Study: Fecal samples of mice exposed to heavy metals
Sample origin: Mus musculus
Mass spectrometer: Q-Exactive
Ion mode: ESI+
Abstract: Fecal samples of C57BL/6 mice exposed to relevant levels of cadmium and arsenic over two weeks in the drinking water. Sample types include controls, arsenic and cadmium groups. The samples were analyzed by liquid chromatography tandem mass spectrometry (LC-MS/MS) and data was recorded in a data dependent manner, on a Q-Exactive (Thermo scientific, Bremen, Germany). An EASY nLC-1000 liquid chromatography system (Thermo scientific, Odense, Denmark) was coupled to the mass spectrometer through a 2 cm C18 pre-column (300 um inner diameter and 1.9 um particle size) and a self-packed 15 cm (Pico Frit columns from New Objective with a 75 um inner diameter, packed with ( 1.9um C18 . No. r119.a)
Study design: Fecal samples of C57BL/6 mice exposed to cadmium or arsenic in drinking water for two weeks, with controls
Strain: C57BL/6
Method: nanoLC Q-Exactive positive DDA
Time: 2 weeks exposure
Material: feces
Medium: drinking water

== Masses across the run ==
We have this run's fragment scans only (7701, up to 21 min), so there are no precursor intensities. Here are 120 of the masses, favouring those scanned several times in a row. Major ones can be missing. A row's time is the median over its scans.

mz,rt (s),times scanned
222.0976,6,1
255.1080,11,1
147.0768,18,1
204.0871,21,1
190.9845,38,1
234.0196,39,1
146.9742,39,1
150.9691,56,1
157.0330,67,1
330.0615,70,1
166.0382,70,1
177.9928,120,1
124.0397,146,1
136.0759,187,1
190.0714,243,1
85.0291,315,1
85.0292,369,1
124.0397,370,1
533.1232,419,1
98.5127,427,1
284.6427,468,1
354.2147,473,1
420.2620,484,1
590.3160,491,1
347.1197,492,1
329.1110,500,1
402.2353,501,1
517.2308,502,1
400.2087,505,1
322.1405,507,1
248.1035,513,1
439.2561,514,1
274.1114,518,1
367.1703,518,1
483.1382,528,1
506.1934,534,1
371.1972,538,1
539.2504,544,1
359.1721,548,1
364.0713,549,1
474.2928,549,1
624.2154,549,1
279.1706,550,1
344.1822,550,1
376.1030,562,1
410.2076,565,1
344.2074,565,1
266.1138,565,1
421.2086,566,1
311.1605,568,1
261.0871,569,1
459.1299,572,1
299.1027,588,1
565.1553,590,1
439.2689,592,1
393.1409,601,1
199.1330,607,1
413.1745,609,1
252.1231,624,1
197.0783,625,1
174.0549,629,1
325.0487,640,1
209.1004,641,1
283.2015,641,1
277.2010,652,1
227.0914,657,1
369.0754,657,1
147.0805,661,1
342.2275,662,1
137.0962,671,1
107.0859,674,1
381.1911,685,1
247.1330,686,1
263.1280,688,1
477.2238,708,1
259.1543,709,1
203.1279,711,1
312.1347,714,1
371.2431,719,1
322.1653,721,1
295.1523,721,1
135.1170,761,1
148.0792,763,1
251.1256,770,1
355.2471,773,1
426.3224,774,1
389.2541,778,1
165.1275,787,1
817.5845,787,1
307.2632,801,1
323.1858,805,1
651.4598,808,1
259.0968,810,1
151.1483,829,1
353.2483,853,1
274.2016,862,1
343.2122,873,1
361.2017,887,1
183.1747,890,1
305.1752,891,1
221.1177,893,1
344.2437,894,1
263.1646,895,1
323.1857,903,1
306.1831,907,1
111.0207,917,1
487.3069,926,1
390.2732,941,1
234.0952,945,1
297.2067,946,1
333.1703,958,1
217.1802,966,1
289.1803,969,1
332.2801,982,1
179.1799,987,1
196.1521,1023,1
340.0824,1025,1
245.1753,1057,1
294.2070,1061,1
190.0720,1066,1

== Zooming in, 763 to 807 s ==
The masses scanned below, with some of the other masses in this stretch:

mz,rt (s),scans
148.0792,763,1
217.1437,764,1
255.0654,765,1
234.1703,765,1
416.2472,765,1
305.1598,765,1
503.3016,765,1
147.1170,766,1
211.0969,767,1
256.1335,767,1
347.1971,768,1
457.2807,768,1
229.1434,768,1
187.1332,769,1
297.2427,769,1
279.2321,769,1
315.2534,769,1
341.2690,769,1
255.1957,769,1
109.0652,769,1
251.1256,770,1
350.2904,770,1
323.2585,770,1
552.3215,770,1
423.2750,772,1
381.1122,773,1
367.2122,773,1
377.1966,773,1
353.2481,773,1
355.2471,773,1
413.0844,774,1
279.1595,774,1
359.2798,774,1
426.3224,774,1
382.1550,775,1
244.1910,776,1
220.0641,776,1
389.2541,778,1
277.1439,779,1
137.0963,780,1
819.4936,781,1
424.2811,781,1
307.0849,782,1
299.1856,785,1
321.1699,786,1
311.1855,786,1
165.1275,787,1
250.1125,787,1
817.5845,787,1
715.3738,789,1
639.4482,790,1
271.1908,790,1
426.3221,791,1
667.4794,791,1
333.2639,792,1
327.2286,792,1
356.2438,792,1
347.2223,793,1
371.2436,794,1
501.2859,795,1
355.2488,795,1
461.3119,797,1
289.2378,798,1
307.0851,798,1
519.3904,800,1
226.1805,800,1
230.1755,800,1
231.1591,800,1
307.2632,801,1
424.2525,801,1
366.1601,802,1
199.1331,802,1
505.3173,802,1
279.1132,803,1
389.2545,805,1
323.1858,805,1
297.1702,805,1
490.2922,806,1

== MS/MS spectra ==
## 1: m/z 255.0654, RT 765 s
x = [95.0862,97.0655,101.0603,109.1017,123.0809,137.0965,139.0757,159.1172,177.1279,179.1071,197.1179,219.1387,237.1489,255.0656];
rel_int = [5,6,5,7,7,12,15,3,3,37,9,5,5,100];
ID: Low-mass fragments fit 101.0603 C5H9O2+, 97.0655 C6H9O+, 95.0862 C7H11+. Formula: undetermined. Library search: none.

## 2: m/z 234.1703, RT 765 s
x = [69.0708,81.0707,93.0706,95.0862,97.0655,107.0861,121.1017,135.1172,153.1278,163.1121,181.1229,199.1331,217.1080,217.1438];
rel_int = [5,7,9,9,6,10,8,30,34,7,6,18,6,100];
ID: [M+NH4]+ of C11H20O4; best candidate, uncertain: Undecanedioic acid, O=C(O)CCCCCCCCCC(=O)O. (p = 0.65).
Ranked candidates for C11H20O4 [M+NH4]+:
  Undecanedioic acid, O=C(O)CCCCCCCCCC(=O)O: 0.65
  none of these: 0.35
Peak formulas, by exact mass:
  217.1438 = C11H21O4+
  199.1331 = C11H19O3+
  181.1229 = C11H17O2+
  163.1121 = C11H15O+
  153.1278 = C10H17O+
  135.1172 = C10H15+
  121.1017 = C9H13+
  107.0861 = C8H11+
  97.0655 = C6H9O+
  95.0862 = C7H11+
  93.0706 = C7H9+
  81.0707 = C6H9+
  69.0708 = C5H9+

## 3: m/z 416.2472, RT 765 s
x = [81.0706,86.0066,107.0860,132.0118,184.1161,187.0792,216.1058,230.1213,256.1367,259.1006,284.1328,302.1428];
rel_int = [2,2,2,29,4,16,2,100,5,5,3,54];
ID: Ranked ion formulas (unconfirmed): C21H38NO5S+, score 0.85. Top candidate: [M+H]+ of C21H37NO5S. If C21H38NO5S+: fragments: 302.1428 C14H24NO4S+, 259.1006 C12H19O4S+, 256.1367 C13H22NO2S+, 230.1213 C11H20NO2S+, 187.0792 C9H15O2S+, 184.1161 C10H18NS+, 132.0118 C4H6NO2S+. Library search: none.

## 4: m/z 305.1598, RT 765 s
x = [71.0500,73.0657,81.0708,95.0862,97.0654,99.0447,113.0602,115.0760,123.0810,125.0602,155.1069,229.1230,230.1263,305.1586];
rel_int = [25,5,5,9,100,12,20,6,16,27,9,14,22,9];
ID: Tentative composition C14H25O7+. (p = 0.63).
Peak formulas, by exact mass:
  305.1586 = C14H25O7+ (precursor)
  155.1069 = C9H15O2+
  125.0602 = C7H9O2+
  123.0810 = C8H11O+
  115.0760 = C6H11O2+
  113.0602 = C6H9O2+
  99.0447 = C5H7O2+
  97.0654 = C6H9O+
  95.0862 = C7H11+
  81.0708 = C6H9+
  73.0657 = C4H9O+
  71.0500 = C4H7O+

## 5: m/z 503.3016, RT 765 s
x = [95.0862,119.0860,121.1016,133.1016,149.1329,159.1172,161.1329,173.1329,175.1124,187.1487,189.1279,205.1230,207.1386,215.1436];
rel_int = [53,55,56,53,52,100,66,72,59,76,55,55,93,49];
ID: C29H43O7+; most likely C29H42O7 as [M+H]+. No structure assigned. (p = 0.86).
Peak formulas, by exact mass:
  215.1436 = C15H19O+
  207.1386 = C13H19O2+
  205.1230 = C13H17O2+
  189.1279 = C13H17O+
  187.1487 = C14H19+
  175.1124 = C12H15O+
  173.1329 = C13H17+
  161.1329 = C12H17+
  159.1172 = C12H15+
  149.1329 = C11H17+
  133.1016 = C10H13+
  121.1016 = C9H13+
  119.0860 = C9H11+
  95.0862 = C7H11+

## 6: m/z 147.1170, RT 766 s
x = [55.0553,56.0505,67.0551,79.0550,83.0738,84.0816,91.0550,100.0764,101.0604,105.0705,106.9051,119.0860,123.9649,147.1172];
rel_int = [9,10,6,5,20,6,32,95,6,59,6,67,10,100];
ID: Composition C11H15+; not identified further. May be an in-source fragment. (p = 1.00).
Peak formulas, by exact mass:
  147.1172 = C11H15+ (precursor)
  119.0860 = C9H11+
  105.0705 = C8H9+
  91.0550 = C7H7+
  79.0550 = C6H7+
  67.0551 = C5H7+
  55.0553 = C4H7+

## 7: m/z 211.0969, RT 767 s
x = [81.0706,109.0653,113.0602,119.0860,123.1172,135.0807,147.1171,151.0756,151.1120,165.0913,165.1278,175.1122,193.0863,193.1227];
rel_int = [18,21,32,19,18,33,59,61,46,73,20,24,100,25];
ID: C11H15O4+; most likely C11H14O4 as [M+H]+. No structure assigned. (p = 0.92).
Peak formulas, by exact mass:
  193.0863 = C11H13O3+
  165.0913 = C10H13O2+
  151.0756 = C9H11O2+
  135.0807 = C9H11O+
  123.1172 = C9H15+
  119.0860 = C9H11+
  113.0602 = C6H9O2+
  109.0653 = C7H9O+
  81.0706 = C6H9+

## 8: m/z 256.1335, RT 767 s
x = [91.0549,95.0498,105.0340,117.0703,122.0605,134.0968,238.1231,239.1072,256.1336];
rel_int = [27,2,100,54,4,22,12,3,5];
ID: [M+H]+ of N-Benzoyl-L-phenylalaninol (C16H17NO2); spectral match. O=C(NC(CO)Cc1ccccc1)c1ccccc1.
Peak formulas, by exact mass:
  256.1336 = C16H18NO2+ (precursor)
  239.1072 = C16H15O2+
  238.1231 = C16H16NO+
  134.0968 = C9H12N+
  122.0605 = C7H8NO+ (*NC(=O)c1ccccc1)
  117.0703 = C9H9+
  105.0340 = C7H5O+ benzoyl
  95.0498 = C6H7O+
  91.0549 = C7H7+ benzyl/tropylium

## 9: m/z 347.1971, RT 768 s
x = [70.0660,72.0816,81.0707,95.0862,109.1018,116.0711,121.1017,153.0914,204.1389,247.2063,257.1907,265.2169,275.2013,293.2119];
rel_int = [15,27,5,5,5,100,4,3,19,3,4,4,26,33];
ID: C19H27N2O4+; most likely C19H26N2O4 as [M+H]+. No structure assigned. (p = 0.94). Likely class: Carboxylic acids and derivatives.
Ranked candidates for C19H26N2O4 [M+H]+:
  CC(C)C(NC(=O)CCc1ccccc1)C(=O)N1CCCC1C(=O)O: 0.24
  none of these: 0.76
Peak formulas, by exact mass:
  275.2013 = C18H27O2+
  257.1907 = C18H25O+
  204.1389 = C13H18NO+
  121.1017 = C9H13+
  116.0711 = C5H10NO2+
  109.1018 = C8H13+
  95.0862 = C7H11+
  81.0707 = C6H9+
  72.0816 = C4H10N+
  70.0660 = C4H8N+

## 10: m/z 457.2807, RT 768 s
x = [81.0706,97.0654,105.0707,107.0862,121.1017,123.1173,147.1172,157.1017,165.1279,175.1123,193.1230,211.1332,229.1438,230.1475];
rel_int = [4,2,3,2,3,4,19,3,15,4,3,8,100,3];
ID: Composition C24H41O8+; not identified further. (p = 1.00). Likely class: Fatty Acyls.
Peak formulas, by exact mass:
  229.1438 = C12H21O4+
  211.1332 = C12H19O3+
  165.1279 = C11H17O+
  147.1172 = C11H15+
  81.0706 = C6H9+

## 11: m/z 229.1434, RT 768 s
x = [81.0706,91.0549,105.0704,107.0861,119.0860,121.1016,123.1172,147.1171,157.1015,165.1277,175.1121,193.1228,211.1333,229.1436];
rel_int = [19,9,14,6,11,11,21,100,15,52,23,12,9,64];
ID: Level 3: C12H20O4 | [M+H]+ | FA 12:2;O2 or isomer. The places of the oxygens and of any double bond are not determined.
Peak formulas, by exact mass:
  229.1436 = C12H21O4+ (precursor)
  193.1228 = C12H17O2+
  175.1121 = C12H15O+
  165.1277 = C11H17O+
  157.1015 = C12H13+
  147.1171 = C11H15+
  123.1172 = C9H15+
  121.1016 = C9H13+
  119.0860 = C9H11+
  107.0861 = C8H11+
  105.0704 = C8H9+
  91.0549 = C7H7+
  81.0706 = C6H9+

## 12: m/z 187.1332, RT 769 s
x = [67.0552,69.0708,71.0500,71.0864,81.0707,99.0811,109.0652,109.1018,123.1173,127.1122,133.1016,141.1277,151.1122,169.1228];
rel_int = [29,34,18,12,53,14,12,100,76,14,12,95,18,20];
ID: Level 3: related to the [M+H]+ ion of 3-hydroxy-8-undecenoic acid, CCC=CCCCCC(O)CC(=O)O, with -CH2 (-14.0157 Da). That gives C10H18O3 ([M+H]+). The scaffold is a hypothesis.
Peak formulas, by exact mass:
  169.1228 = C10H17O2+
  151.1122 = C10H15O+
  141.1277 = C9H17O+
  133.1016 = C10H13+
  127.1122 = C8H15O+
  123.1173 = C9H15+
  109.1018 = C8H13+
  109.0652 = C7H9O+
  81.0707 = C6H9+
  71.0864 = C5H11+
  71.0500 = C4H7O+
  69.0708 = C5H9+
  67.0552 = C5H7+

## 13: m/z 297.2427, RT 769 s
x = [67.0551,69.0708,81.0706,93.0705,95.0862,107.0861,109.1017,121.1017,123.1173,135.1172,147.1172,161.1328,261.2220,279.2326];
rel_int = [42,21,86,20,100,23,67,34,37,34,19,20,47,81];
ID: Composition C18H33O3+; not identified further. (p = 1.00).
Peak formulas, by exact mass:
  279.2326 = C18H31O2+
  261.2220 = C18H29O+
  161.1328 = C12H17+
  147.1172 = C11H15+
  135.1172 = C10H15+
  123.1173 = C9H15+
  121.1017 = C9H13+
  109.1017 = C8H13+
  107.0861 = C8H11+
  95.0862 = C7H11+
  93.0705 = C7H9+
  81.0706 = C6H9+
  69.0708 = C5H9+
  67.0551 = C5H7+

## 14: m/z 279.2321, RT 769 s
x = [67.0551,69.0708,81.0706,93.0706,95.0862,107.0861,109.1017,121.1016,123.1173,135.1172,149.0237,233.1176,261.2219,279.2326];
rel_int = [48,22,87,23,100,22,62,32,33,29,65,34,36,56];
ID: Composition C18H31O2+; not identified further. (p = 1.00).
Peak formulas, by exact mass:
  279.2326 = C18H31O2+ (precursor)
  261.2219 = C18H29O+
  135.1172 = C10H15+
  123.1173 = C9H15+
  121.1016 = C9H13+
  109.1017 = C8H13+
  107.0861 = C8H11+
  95.0862 = C7H11+
  93.0706 = C7H9+
  81.0706 = C6H9+
  69.0708 = C5H9+
  67.0551 = C5H7+

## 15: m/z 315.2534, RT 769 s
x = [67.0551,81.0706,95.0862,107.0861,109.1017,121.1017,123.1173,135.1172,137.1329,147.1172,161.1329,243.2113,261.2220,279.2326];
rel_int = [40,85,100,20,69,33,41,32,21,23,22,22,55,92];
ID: C18H35O4+; most likely C18H34O4 as [M+H]+. No structure assigned. (p = 0.81).
Ranked candidates for C18H34O4 [M+H]+:
  18-hydroxy-(9,10)-epoxy-octadecanoate, O=C(O)CCCCCCCC1OC1CCCCCCCCO: 0.10
  none of these: 0.90
Peak formulas, by exact mass:
  279.2326 = C18H31O2+
  261.2220 = C18H29O+
  243.2113 = C18H27+
  161.1329 = C12H17+
  147.1172 = C11H15+
  137.1329 = C10H17+
  135.1172 = C10H15+
  123.1173 = C9H15+
  121.1017 = C9H13+
  109.1017 = C8H13+
  107.0861 = C8H11+
  95.0862 = C7H11+
  81.0706 = C6H9+
  67.0551 = C5H7+

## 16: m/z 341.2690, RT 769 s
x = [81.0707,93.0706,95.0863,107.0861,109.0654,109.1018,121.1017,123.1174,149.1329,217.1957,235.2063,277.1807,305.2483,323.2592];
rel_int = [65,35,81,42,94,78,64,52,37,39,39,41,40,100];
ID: Composition C20H37O4+; not identified further. (p = 1.00).
Peak formulas, by exact mass:
  323.2592 = C20H35O3+
  305.2483 = C20H33O2+
  235.2063 = C16H27O+
  149.1329 = C11H17+
  123.1174 = C9H15+
  121.1017 = C9H13+
  109.1018 = C8H13+
  109.0654 = C7H9O+
  107.0861 = C8H11+
  95.0863 = C7H11+
  93.0706 = C7H9+
  81.0707 = C6H9+

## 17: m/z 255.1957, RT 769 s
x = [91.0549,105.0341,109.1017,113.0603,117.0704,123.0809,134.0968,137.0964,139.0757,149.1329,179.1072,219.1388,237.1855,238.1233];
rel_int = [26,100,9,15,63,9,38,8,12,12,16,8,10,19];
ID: C15H27O3+; most likely C15H26O3 as [M+H]+. No structure assigned. (p = 0.87).
Peak formulas, by exact mass:
  237.1855 = C15H25O2+
  149.1329 = C11H17+
  139.0757 = C8H11O2+
  137.0964 = C9H13O+
  123.0809 = C8H11O+
  117.0704 = C9H9+
  113.0603 = C6H9O2+
  109.1017 = C8H13+
  105.0341 = C7H5O+
  91.0549 = C7H7+

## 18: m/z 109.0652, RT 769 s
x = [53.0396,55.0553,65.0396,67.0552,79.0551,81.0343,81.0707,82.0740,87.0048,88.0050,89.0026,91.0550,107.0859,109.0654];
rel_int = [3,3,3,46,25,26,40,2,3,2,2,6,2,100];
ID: Composition C7H9O+; not identified further. (p = 1.00).
Peak formulas, by exact mass:
  109.0654 = C7H9O+ (precursor)
  91.0550 = C7H7+
  81.0707 = C6H9+
  81.0343 = C5H5O+
  79.0551 = C6H7+
  67.0552 = C5H7+
  65.0396 = C5H5+
  55.0553 = C4H7+
  53.0396 = C4H5+

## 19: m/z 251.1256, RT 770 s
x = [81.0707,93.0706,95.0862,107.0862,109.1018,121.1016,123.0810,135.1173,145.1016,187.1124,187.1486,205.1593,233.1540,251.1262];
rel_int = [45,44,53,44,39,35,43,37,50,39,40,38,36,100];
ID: Tentative composition C12H20NaO4+. (p = 0.68).
Peak formulas, by exact mass:
  251.1262 = C12H20NaO4+ (precursor)
  145.1016 = C11H13+
  135.1173 = C10H15+
  123.0810 = C8H11O+
  121.1016 = C9H13+
  109.1018 = C8H13+
  107.0862 = C8H11+
  95.0862 = C7H11+
  93.0706 = C7H9+
  81.0707 = C6H9+

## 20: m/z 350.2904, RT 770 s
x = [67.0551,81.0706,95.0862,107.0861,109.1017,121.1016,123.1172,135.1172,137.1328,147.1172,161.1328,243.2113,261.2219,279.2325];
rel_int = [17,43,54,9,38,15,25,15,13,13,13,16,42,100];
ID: C18H40NO5+; most likely C18H36O5 as [M+NH4]+. No structure assigned. (p = 0.95). Likely class: Fatty Acyls.
Ranked candidates for C18H36O5 [M+NH4]+:
  Isophloionolic acid, O=C(O)CCCCCCCC(O)C(O)CCCCCCCCO: 0.19
  none of these: 0.81
Peak formulas, by exact mass:
  279.2325 = C18H31O2+
  261.2219 = C18H29O+
  161.1328 = C12H17+
  147.1172 = C11H15+
  137.1328 = C10H17+
  135.1172 = C10H15+
  123.1172 = C9H15+
  121.1016 = C9H13+
  109.1017 = C8H13+
  107.0861 = C8H11+
  95.0862 = C7H11+
  81.0706 = C6H9+
  67.0551 = C5H7+

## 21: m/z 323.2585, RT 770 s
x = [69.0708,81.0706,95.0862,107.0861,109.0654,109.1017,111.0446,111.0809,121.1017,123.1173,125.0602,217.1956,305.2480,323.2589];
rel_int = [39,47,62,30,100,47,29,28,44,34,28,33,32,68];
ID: Composition C20H35O3+; not identified further. (p = 1.00).
Peak formulas, by exact mass:
  323.2589 = C20H35O3+ (precursor)
  305.2480 = C20H33O2+
  217.1956 = C16H25+
  125.0602 = C7H9O2+
  123.1173 = C9H15+
  121.1017 = C9H13+
  111.0809 = C7H11O+
  111.0446 = C6H7O2+
  109.1017 = C8H13+
  109.0654 = C7H9O+
  107.0861 = C8H11+
  95.0862 = C7H11+
  81.0706 = C6H9+
  69.0708 = C5H9+

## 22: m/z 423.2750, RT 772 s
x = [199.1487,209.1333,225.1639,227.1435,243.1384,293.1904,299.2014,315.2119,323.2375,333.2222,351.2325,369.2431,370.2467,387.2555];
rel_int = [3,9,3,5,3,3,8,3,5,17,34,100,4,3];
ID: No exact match. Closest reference: 3alpha,6beta,7beta,12alpha-Tetrahydroxy-5beta-cholan-24-oic Acid, CC(CCC(=O)O)C1CCC2C3C(O)C(O)C4CC(O)CCC4(C)C3CC(O)C12C ([M+H-H2O]+ 407.2792), shifted by +15.9949 (+O). Ion formula C24H39O6+. The scaffold is a hypothesis.
Peak formulas, by exact mass:
  387.2555 = C24H35O4+
  369.2431 = C24H33O3+
  351.2325 = C24H31O2+
  333.2222 = C24H29O+
  323.2375 = C23H31O+
  227.1435 = C16H19O+
  225.1639 = C17H21+
  209.1333 = C16H17+
  199.1487 = C15H19+

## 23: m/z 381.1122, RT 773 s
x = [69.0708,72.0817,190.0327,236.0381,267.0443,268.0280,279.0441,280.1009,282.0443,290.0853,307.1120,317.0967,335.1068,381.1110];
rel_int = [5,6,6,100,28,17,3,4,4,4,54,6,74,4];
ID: C17H21N2O6S+; most likely C17H20N2O6S as [M+H]+. No structure assigned. (p = 0.86). Likely class: Carboxylic acids and derivatives.
Peak formulas, by exact mass:
  381.1110 = C17H21N2O6S+ (precursor)
  335.1068 = C16H19N2O4S+
  317.0967 = C16H17N2O3S+
  307.1120 = C15H19N2O3S+
  268.0280 = C11H10NO5S+
  267.0443 = C11H11N2O4S+
  236.0381 = C11H10NO3S+
  190.0327 = C10H8NOS+
  72.0817 = C4H10N+
  69.0708 = C5H9+

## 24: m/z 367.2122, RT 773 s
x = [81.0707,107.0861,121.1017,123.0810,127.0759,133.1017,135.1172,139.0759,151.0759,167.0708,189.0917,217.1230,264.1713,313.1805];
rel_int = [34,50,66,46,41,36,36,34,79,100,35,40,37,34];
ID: Composition C20H31O6+; not identified further. (p = 0.99).
Peak formulas, by exact mass:
  313.1805 = C20H25O3+
  217.1230 = C14H17O2+
  189.0917 = C12H13O2+
  167.0708 = C9H11O3+
  151.0759 = C9H11O2+
  139.0759 = C8H11O2+
  135.1172 = C10H15+
  133.1017 = C10H13+
  127.0759 = C7H11O2+
  123.0810 = C8H11O+
  121.1017 = C9H13+
  107.0861 = C8H11+
  81.0707 = C6H9+

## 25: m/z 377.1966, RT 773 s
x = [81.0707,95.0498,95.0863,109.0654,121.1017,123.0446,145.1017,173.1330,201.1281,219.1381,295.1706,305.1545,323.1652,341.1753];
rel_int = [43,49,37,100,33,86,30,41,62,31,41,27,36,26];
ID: Composition C21H29O6+; not identified further. (p = 1.00).
Peak formulas, by exact mass:
  341.1753 = C21H25O4+
  323.1652 = C21H23O3+
  305.1545 = C21H21O2+
  295.1706 = C20H23O2+
  219.1381 = C14H19O2+
  201.1281 = C14H17O+
  173.1330 = C13H17+
  145.1017 = C11H13+
  123.0446 = C7H7O2+
  121.1017 = C9H13+
  109.0654 = C7H9O+
  95.0863 = C7H11+
  95.0498 = C6H7O+
  81.0707 = C6H9+

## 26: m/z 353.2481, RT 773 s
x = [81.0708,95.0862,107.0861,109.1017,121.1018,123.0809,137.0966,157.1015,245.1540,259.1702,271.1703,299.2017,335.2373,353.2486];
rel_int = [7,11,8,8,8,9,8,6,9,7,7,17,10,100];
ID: Composition C24H33O2+; not identified further. May be an in-source fragment. (p = 0.97).
Peak formulas, by exact mass:
  353.2486 = C24H33O2+ (precursor)
  335.2373 = C24H31O+
  299.2017 = C20H27O2+
  271.1703 = C18H23O2+
  259.1702 = C17H23O2+
  245.1540 = C16H21O2+
  157.1015 = C12H13+
  137.0966 = C9H13O+
  123.0809 = C8H11O+
  121.1018 = C9H13+
  109.1017 = C8H13+
  107.0861 = C8H11+
  95.0862 = C7H11+
  81.0708 = C6H9+

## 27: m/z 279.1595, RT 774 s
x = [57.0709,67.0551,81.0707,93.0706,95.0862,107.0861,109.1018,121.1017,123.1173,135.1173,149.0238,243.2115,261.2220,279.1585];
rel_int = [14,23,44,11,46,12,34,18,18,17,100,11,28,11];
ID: C16H23O4+; most likely C16H22O4 as [M+H]+. No structure assigned. (p = 0.97).
Peak formulas, by exact mass:
  279.1585 = C16H23O4+ (precursor)
  149.0238 = C8H5O3+
  135.1173 = C10H15+
  123.1173 = C9H15+
  121.1017 = C9H13+
  109.1018 = C8H13+
  107.0861 = C8H11+
  95.0862 = C7H11+
  93.0706 = C7H9+
  81.0707 = C6H9+
  67.0551 = C5H7+
  57.0709 = C4H9+

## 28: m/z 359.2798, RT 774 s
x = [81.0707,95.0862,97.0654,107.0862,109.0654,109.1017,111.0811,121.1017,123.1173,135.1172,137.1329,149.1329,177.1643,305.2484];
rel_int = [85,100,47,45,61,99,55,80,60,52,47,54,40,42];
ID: C20H39O5+; most likely C20H38O5 as [M+H]+. No structure assigned. (p = 0.93).
Peak formulas, by exact mass:
  305.2484 = C20H33O2+
  177.1643 = C13H21+
  149.1329 = C11H17+
  137.1329 = C10H17+
  135.1172 = C10H15+
  123.1173 = C9H15+
  121.1017 = C9H13+
  111.0811 = C7H11O+
  109.1017 = C8H13+
  109.0654 = C7H9O+
  107.0862 = C8H11+
  97.0654 = C6H9O+
  95.0862 = C7H11+
  81.0707 = C6H9+

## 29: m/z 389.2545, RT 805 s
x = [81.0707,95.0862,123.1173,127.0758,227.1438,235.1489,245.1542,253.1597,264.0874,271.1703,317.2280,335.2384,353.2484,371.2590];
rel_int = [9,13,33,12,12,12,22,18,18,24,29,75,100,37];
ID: Low-mass fragments fit 123.1173 C9H15+, 95.0862 C7H11+, 81.0707 C6H9+. Formula: undetermined. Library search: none.

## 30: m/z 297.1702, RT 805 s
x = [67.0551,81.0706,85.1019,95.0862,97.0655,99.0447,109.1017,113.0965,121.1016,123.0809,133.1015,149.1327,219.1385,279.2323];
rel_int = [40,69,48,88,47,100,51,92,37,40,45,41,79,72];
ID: Composition C16H25O5+; not identified further. A better scan would help confirm this. (p = 0.97).
Peak formulas, by exact mass:
  219.1385 = C14H19O2+
  149.1327 = C11H17+
  133.1015 = C10H13+
  123.0809 = C8H11O+
  121.1016 = C9H13+
  113.0965 = C7H13O+
  109.1017 = C8H13+
  99.0447 = C5H7O2+
  97.0655 = C6H9O+
  95.0862 = C7H11+
  85.1019 = C6H13+
  81.0706 = C6H9+
  67.0551 = C5H7+

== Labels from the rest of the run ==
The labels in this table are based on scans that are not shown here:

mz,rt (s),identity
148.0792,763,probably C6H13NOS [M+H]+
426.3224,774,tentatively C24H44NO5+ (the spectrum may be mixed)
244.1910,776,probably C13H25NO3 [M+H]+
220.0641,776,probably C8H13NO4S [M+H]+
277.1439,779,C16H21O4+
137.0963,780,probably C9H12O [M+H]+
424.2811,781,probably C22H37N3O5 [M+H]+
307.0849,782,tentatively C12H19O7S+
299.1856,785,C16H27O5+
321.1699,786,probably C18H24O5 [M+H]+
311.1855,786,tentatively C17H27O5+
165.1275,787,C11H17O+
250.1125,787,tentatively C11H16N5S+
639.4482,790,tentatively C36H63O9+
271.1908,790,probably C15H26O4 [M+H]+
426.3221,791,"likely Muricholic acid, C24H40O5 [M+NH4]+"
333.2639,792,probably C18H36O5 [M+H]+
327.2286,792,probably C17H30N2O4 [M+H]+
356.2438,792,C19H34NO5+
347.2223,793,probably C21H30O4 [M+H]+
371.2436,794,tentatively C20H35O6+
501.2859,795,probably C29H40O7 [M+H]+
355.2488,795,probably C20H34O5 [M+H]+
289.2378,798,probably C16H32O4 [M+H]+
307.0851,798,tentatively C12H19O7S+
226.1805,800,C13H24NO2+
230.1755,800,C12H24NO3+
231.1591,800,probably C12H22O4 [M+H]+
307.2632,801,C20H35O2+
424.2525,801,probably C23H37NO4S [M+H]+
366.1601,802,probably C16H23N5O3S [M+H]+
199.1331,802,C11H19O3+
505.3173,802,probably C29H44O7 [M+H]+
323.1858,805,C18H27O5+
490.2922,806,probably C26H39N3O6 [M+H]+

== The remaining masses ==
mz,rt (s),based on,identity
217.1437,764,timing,probably [M+H]+ of the molecule that gives 234.1703 (tentatively Undecanedioic acid)
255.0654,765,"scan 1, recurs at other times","no label (perhaps background, or a peak's tail)"
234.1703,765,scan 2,"tentatively Undecanedioic acid, C11H20O4 [M+NH4]+"
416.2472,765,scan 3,no label
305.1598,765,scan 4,tentatively C14H25O7+
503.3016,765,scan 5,probably C29H42O7 [M+H]+
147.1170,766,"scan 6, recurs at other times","C11H15+ (perhaps background, or a peak's tail)"
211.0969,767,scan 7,probably C11H14O4 [M+H]+
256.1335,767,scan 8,"putatively N-Benzoyl-L-phenylalaninol, C16H17NO2 [M+H]+"
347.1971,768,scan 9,probably C19H26N2O4 [M+H]+
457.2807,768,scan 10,C24H41O8+
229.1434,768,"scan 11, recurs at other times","tentatively FA 12:2;O2 or an isomer, C12H20O4 [M+H]+ (perhaps background, or a peak's tail)"
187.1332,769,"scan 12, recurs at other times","probably C10H18O3 [M+H]+ (perhaps background, or a peak's tail)"
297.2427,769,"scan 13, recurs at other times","C18H33O3+ (perhaps background, or a peak's tail)"
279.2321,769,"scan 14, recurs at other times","C18H31O2+ (perhaps background, or a peak's tail)"
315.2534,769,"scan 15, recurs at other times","probably C18H34O4 [M+H]+ (perhaps background, or a peak's tail)"
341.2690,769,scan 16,C20H37O4+
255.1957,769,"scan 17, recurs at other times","probably C15H26O3 [M+H]+ (perhaps background, or a peak's tail)"
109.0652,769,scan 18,C7H9O+
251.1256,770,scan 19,tentatively C12H20NaO4+
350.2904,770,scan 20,probably C18H36O5 [M+NH4]+
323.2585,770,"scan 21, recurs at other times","C20H35O3+ (perhaps background, or a peak's tail)"
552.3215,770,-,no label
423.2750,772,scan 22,C24H39O6+
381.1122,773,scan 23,probably C17H20N2O6S [M+H]+
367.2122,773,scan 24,C20H31O6+
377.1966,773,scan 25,C21H29O6+
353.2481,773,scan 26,C24H33O2+
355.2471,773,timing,probably [M+Na]+ of the molecule that gives 350.2904 (C18H36O5)
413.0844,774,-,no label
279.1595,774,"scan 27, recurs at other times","probably C16H22O4 [M+H]+ (perhaps background, or a peak's tail)"
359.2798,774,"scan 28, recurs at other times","probably C20H38O5 [M+H]+ (perhaps background, or a peak's tail)"
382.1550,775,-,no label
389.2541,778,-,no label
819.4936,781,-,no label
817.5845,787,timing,probably [2M+H]+ of the molecule that gives 426.3221 (likely Muricholic acid)
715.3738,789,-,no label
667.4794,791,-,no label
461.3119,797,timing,probably [2M+H]+ of the molecule that gives 231.1591 (C12H22O4)
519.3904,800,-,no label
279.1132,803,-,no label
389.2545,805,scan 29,no label
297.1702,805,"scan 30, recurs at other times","probably C16H25O5+ (perhaps background, or a peak's tail)"

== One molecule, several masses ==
- At 765 s, 2 masses probably come from one molecule, tentatively Undecanedioic acid (C11H20O4): 234.1703 [M+NH4]+ and 217.1437 [M+H]+.
- At 770 s, 2 masses probably come from one molecule, C18H36O5: 350.2904 [M+NH4]+ and 355.2471 [M+Na]+.
- At 791 s, 2 masses probably come from one molecule, likely Muricholic acid (C24H40O5): 426.3221 [M+NH4]+ and 817.5845 [2M+H]+.
- At 800 s, 2 masses probably come from one molecule, C12H22O4: 231.1591 [M+H]+ and 461.3119 [2M+H]+.